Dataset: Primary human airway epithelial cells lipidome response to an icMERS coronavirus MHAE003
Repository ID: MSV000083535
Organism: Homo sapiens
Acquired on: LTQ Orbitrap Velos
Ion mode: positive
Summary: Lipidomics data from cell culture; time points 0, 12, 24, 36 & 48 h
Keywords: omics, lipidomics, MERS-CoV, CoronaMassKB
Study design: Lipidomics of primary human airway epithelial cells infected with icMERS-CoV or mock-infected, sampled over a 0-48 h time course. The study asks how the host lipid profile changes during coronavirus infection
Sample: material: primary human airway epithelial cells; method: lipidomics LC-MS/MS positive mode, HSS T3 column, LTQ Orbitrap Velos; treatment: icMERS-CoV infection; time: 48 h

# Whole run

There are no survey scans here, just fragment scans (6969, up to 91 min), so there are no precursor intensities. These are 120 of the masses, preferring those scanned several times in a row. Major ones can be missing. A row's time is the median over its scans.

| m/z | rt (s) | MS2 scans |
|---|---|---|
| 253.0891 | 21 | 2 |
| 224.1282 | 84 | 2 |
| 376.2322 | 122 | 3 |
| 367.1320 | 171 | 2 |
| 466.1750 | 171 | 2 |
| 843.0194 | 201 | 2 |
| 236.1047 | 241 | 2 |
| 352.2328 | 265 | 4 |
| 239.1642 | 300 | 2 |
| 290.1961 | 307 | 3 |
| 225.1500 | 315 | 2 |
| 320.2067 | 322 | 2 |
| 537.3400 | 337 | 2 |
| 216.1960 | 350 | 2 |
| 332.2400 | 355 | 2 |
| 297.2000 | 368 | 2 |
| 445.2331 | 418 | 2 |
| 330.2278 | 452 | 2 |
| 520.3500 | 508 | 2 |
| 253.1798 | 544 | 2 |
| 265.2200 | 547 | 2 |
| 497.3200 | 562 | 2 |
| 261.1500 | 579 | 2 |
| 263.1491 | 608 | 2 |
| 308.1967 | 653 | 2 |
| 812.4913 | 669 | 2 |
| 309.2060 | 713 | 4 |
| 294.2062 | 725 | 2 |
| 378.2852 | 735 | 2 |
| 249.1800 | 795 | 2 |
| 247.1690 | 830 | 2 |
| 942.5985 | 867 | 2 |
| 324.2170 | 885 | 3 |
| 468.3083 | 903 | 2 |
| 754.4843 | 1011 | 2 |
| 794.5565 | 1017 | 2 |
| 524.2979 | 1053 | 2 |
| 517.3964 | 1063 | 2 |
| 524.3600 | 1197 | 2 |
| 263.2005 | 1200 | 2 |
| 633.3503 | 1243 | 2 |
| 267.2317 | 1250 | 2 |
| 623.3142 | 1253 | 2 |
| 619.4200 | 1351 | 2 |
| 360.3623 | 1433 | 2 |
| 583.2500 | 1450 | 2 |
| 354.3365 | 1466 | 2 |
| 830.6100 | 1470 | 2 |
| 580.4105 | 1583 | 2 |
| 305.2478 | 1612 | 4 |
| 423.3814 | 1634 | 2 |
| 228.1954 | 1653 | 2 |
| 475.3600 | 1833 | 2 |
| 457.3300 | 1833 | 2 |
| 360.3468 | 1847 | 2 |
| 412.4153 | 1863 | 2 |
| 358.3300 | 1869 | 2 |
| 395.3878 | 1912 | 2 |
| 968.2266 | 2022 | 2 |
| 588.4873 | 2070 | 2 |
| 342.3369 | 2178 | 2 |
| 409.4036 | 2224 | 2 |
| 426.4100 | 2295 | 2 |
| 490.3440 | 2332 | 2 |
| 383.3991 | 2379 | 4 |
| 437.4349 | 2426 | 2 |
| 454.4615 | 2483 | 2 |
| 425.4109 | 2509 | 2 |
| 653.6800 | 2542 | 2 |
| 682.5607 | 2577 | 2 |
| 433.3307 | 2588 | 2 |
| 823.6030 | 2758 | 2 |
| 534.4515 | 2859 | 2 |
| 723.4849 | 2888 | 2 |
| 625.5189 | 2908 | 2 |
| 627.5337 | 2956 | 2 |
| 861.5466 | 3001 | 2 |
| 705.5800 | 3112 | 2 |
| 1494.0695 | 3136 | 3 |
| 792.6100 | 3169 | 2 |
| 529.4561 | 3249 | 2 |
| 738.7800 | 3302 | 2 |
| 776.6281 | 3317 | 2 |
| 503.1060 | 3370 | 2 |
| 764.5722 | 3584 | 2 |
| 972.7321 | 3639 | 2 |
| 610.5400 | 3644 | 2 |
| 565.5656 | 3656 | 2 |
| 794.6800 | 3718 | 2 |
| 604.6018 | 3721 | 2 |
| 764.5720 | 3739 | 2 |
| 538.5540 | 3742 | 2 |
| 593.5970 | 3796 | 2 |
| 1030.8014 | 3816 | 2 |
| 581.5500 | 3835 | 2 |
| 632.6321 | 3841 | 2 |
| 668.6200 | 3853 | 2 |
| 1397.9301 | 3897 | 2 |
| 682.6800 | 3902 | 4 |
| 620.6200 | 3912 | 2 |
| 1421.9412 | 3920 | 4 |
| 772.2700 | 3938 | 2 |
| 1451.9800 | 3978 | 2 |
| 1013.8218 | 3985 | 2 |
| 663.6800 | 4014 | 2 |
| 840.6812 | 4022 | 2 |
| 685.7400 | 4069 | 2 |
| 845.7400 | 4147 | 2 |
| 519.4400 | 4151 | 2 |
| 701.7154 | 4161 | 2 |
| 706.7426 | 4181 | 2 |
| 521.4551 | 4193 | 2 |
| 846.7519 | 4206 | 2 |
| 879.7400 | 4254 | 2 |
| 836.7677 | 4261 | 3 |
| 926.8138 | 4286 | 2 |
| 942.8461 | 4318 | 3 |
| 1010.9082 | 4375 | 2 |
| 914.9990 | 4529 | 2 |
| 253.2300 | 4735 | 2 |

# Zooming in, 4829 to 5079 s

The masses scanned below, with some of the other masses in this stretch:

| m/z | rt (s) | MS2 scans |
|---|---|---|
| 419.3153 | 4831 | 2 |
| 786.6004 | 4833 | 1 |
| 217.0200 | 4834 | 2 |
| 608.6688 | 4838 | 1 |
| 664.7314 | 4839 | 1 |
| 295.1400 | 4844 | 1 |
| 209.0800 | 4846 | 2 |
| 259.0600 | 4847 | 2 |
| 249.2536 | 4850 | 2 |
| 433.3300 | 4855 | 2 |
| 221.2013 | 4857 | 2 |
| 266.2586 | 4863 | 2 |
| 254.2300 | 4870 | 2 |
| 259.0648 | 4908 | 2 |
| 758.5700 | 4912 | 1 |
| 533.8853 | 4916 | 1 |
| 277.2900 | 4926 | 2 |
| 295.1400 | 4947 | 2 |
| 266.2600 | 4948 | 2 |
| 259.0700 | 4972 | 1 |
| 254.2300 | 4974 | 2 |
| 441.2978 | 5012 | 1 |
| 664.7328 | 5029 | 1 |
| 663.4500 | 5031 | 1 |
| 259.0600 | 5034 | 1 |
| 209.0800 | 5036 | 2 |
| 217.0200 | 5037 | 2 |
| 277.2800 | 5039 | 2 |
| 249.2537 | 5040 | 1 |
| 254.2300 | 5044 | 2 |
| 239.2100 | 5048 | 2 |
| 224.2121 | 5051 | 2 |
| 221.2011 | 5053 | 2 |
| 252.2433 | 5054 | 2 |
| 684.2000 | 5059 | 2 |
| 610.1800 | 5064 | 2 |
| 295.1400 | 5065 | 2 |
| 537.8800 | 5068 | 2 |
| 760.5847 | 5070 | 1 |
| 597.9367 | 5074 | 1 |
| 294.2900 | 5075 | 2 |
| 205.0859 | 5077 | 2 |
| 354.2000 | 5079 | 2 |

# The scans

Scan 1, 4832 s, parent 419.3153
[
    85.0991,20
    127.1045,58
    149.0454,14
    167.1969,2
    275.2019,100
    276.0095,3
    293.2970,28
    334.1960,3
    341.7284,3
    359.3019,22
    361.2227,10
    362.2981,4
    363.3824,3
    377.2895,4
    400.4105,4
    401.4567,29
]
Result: Tentative composition C26H43O4+. Much of the strong signal is not assigned to this ion.

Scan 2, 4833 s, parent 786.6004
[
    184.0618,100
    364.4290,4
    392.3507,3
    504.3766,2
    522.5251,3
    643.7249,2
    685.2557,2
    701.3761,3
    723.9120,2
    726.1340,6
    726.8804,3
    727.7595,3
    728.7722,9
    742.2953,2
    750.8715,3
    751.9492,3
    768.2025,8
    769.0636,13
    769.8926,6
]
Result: Tentative composition C44H85NO8P+.

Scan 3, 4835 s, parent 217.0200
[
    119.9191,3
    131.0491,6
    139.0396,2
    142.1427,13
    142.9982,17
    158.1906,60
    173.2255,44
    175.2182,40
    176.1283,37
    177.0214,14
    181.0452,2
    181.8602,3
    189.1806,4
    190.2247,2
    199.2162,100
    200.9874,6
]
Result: No annotation.

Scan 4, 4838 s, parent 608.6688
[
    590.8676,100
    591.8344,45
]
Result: Tentative composition C41H86NO+. A better scan would help confirm this.

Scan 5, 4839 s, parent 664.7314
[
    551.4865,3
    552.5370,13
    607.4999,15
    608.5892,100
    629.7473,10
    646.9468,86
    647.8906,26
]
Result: Reads as inorganic or metal-containing ion.

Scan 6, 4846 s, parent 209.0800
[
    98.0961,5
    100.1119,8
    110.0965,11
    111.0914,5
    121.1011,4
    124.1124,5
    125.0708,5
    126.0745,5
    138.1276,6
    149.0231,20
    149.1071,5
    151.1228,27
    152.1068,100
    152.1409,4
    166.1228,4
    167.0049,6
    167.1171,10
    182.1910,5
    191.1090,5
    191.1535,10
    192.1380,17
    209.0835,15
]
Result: Tentative composition C11H13O4+. A better scan would help confirm this.

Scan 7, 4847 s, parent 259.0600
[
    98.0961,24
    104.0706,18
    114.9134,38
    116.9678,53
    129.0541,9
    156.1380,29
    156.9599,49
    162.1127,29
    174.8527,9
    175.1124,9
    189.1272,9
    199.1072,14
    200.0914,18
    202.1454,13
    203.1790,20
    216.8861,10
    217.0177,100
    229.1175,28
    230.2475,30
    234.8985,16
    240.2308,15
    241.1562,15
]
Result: Low-mass fragments fit 104.0706 C4H10NO2+, 98.0961 C6H12N+.

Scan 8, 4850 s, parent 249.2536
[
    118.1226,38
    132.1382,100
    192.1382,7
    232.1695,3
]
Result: Low-mass fragments fit 132.1382 C7H18NO+, 118.1226 C6H16NO+.

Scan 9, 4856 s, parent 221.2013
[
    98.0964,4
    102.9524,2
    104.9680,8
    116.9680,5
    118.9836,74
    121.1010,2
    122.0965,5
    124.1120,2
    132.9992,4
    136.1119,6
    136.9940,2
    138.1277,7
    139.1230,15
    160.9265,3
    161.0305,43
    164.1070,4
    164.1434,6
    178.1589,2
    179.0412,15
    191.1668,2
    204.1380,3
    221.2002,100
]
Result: Tentative composition C14H25N2+. Another ion of the same compound would help confirm this.

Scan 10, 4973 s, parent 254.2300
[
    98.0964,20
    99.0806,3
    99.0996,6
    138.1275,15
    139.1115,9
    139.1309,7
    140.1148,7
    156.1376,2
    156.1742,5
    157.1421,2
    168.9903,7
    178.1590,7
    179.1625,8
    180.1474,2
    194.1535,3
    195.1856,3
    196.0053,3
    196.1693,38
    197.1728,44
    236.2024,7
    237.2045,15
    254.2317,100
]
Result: Tentative composition C15H29N2O+. The selected precursor is its M+1 isotope peak.

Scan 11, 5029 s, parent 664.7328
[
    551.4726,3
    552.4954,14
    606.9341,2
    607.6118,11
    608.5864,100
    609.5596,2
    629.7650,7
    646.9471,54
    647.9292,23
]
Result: Reads as inorganic or metal-containing ion.

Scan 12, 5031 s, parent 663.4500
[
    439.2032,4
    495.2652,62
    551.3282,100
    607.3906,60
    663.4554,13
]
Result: [M+H]+ of C42H63O4P, probably Tris(2,4-di-tert-butylphenyl)phosphate, CC(C)(C)c1ccc(OP(=O)(Oc2ccc(C(C)(C)C)cc2C(C)(C)C)Oc2ccc(C(C)(C)C)cc2C(C)(C)C)c(C(C)(C)C)c1.
Annotated peaks: 495.2652: C30H40O4P+; 551.3282: C34H48O4P+; 607.3906: C38H56O4P+ loss of C4H8; 663.4554: C42H64O4P+ (precursor)
Chance of each structure for C42H63O4P [M+H]+: Tris(2,4-di-tert-butylphenyl)phosphate, CC(C)(C)c1ccc(OP(=O)(Oc2ccc(C(C)(C)C)cc2C(C)(C)C)Oc2ccc(C(C)(C)C)cc2C(C)(C)C)c(C(C)(C)C)c1 (80%); tris(3,5-ditert-butylphenyl) phosphate, CC(C)(C)c1cc(OP(=O)(Oc2cc(C(C)(C)C)cc(C(C)(C)C)c2)Oc2cc(C(C)(C)C)cc(C(C)(C)C)c2)cc(C(C)(C)C)c1 (4%); something else (16%)

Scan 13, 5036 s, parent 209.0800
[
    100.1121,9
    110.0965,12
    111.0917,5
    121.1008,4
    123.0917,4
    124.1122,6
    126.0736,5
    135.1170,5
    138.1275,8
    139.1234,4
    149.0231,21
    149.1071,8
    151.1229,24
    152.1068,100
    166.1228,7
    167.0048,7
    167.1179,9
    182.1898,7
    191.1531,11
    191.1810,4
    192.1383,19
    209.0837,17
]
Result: Tentative composition C11H13O4+. A better scan would help confirm this.

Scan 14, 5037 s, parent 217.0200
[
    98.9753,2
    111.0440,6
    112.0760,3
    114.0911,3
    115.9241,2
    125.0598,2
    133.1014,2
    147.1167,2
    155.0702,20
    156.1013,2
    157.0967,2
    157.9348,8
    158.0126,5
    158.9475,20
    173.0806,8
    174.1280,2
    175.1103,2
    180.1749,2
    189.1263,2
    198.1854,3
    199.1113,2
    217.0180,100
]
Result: No annotation.

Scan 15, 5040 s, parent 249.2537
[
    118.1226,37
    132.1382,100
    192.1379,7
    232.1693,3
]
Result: Low-mass fragments fit 132.1382 C7H18NO+, 118.1226 C6H16NO+.

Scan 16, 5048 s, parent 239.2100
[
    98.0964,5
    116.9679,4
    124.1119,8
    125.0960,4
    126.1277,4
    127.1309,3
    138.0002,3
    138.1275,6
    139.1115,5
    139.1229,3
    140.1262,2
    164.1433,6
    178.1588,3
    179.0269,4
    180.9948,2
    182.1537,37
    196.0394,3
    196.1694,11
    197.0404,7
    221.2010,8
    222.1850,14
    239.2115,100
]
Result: Ion C14H27N2O+, likely [M+H]+ of C14H26N2O; structure open.
Annotated peaks: 98.0964: C6H12N+; 124.1119: C8H14N+; 125.0960: C8H13O+; 126.1277: C8H16N+; 138.1275: C9H16N+; 139.1115: C9H15O+; 139.1229: C8H15N2+; 164.1433: C11H18N+ loss of C3H9NO; 178.1588: C12H20N+ loss of C2H7NO; 182.1537: C11H20NO+ loss of C3H7N; 196.1694: C12H22NO+ loss of C2H5N; 221.2010: C14H25N2+ loss of H2O; 222.1850: C14H24NO+ loss of NH3; 239.2115: C14H27N2O+ (precursor)

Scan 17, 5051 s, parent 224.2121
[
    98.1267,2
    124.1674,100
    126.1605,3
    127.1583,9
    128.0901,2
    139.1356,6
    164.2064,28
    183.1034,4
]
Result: Ion formula C13H26N3+; adduct and structure open. A better scan would help confirm this. Much of the strong signal is not assigned to this ion.

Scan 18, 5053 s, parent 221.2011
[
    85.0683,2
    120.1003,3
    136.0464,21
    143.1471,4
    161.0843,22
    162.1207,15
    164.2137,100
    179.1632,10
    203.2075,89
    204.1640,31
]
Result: Tentative composition C14H25N2+. Another ion of the same compound would help confirm this. Much of the strong signal is not assigned to this ion.

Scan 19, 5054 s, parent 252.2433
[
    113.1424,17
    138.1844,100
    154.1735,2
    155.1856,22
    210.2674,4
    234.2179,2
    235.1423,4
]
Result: Ion formula C15H30N3+; adduct and structure open. A better scan would help confirm this. Much of the strong signal is not assigned to this ion.

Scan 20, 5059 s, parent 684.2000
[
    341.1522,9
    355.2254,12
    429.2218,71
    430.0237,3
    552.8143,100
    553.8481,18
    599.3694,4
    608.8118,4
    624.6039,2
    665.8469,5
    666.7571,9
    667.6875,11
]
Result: Reads as siloxane background ion. A better scan would help confirm this.

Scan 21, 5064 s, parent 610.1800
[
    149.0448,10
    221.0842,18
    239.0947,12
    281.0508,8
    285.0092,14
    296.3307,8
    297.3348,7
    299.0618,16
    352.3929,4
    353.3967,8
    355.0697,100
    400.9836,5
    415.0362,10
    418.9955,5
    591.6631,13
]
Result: Reads as siloxane background ion.

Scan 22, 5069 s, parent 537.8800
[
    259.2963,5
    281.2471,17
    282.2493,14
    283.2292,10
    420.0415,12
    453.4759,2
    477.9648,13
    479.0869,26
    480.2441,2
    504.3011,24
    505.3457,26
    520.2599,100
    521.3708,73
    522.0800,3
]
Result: Reads as inorganic or metal-containing ion. A better scan would help confirm this.

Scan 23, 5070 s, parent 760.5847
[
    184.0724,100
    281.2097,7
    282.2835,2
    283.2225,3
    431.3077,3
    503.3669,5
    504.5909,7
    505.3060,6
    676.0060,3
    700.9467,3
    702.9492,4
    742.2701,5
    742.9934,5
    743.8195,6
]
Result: Lipid: PC 34:1 (C42H82NO8P, [M+H]+). Sum composition; the individual chains are not resolved.
Annotated peaks: 184.0724: C5H15NO4P+; 281.2097: C17H29O3+

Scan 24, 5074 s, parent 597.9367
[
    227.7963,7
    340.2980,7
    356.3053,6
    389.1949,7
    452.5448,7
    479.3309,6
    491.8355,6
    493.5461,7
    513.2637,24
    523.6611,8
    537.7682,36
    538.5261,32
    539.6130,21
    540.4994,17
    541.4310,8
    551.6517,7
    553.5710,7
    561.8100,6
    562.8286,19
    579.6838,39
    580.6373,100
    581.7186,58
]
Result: Reads as inorganic or metal-containing ion.

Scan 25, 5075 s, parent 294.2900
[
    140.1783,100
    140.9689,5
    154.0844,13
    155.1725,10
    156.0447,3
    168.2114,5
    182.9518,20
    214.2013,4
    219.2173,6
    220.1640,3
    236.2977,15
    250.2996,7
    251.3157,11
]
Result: Ion formula C18H36N3+; adduct and structure open. A better scan would help confirm this. Much of the strong signal is not assigned to this ion.

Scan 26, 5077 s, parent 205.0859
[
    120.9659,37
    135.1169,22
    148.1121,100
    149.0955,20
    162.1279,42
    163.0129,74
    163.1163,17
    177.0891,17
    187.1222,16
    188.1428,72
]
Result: Tentative composition C12H13O3+. The call may need more than this one scan.

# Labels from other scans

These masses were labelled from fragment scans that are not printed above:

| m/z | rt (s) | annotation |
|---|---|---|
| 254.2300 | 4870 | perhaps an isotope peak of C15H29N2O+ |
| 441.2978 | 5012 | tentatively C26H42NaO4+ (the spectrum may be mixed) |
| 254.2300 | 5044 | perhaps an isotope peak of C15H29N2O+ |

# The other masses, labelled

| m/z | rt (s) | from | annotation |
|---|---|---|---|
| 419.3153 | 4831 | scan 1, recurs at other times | tentatively C26H43O4+ (the spectrum may be mixed) (perhaps background, or a peak's tail) |
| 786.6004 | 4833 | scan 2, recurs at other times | tentatively C44H85NO8P+ (perhaps background, or a peak's tail) |
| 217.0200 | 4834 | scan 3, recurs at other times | unassigned (perhaps background, or a peak's tail) |
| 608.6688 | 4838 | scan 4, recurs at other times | tentatively C41H86NO+ (perhaps background, or a peak's tail) |
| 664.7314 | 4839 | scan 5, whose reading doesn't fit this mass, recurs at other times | unassigned (perhaps background, or a peak's tail) |
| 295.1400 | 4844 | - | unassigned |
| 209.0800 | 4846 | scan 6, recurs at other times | tentatively C11H13O4+ (perhaps background, or a peak's tail) |
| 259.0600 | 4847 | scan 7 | unassigned |
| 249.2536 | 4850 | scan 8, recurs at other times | unassigned (perhaps background, or a peak's tail) |
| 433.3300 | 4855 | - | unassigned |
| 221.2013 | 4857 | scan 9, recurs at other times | tentatively C14H25N2+ (perhaps background, or a peak's tail) |
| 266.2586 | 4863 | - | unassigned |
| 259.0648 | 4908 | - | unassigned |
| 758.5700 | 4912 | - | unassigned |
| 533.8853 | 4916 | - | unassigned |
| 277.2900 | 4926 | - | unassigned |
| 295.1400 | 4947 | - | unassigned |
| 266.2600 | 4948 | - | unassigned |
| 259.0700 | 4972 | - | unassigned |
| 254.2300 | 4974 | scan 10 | perhaps an isotope peak of C15H29N2O+ |
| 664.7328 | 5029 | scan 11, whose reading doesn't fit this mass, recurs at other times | unassigned (perhaps background, or a peak's tail) |
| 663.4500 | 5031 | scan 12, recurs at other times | likely Tris(2,4-di-tert-butylphenyl)phosphate, C42H63O4P [M+H]+, usually a lab contaminant (perhaps background, or a peak's tail) |
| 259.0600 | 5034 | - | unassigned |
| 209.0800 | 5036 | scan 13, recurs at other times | tentatively C11H13O4+ (perhaps background, or a peak's tail) |
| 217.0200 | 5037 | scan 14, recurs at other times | unassigned (perhaps background, or a peak's tail) |
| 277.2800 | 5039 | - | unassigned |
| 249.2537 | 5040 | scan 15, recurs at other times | unassigned (perhaps background, or a peak's tail) |
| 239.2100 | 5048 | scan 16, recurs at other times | probably C14H26N2O [M+H]+ (perhaps background, or a peak's tail) |
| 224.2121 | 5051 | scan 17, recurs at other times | probably C13H26N3+ (the spectrum may be mixed) (perhaps background, or a peak's tail) |
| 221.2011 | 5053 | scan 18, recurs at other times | tentatively C14H25N2+ (the spectrum may be mixed) (perhaps background, or a peak's tail) |
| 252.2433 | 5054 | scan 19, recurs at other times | probably C15H30N3+ (the spectrum may be mixed) (perhaps background, or a peak's tail) |
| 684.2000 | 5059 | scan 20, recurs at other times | probably a siloxane background ion (perhaps background, or a peak's tail) |
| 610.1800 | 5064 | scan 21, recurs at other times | probably a siloxane background ion (perhaps background, or a peak's tail) |
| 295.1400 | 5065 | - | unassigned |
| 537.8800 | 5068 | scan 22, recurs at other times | probably an inorganic or metal-containing ion (perhaps background, or a peak's tail) |
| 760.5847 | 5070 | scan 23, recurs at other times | PC 34:1, C42H82NO8P [M+H]+ (perhaps background, or a peak's tail) |
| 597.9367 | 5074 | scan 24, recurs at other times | probably an inorganic or metal-containing ion (perhaps background, or a peak's tail) |
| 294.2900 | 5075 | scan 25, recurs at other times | probably C18H36N3+ (the spectrum may be mixed) (perhaps background, or a peak's tail) |
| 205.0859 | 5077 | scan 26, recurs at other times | tentatively C12H13O3+ (perhaps background, or a peak's tail) |
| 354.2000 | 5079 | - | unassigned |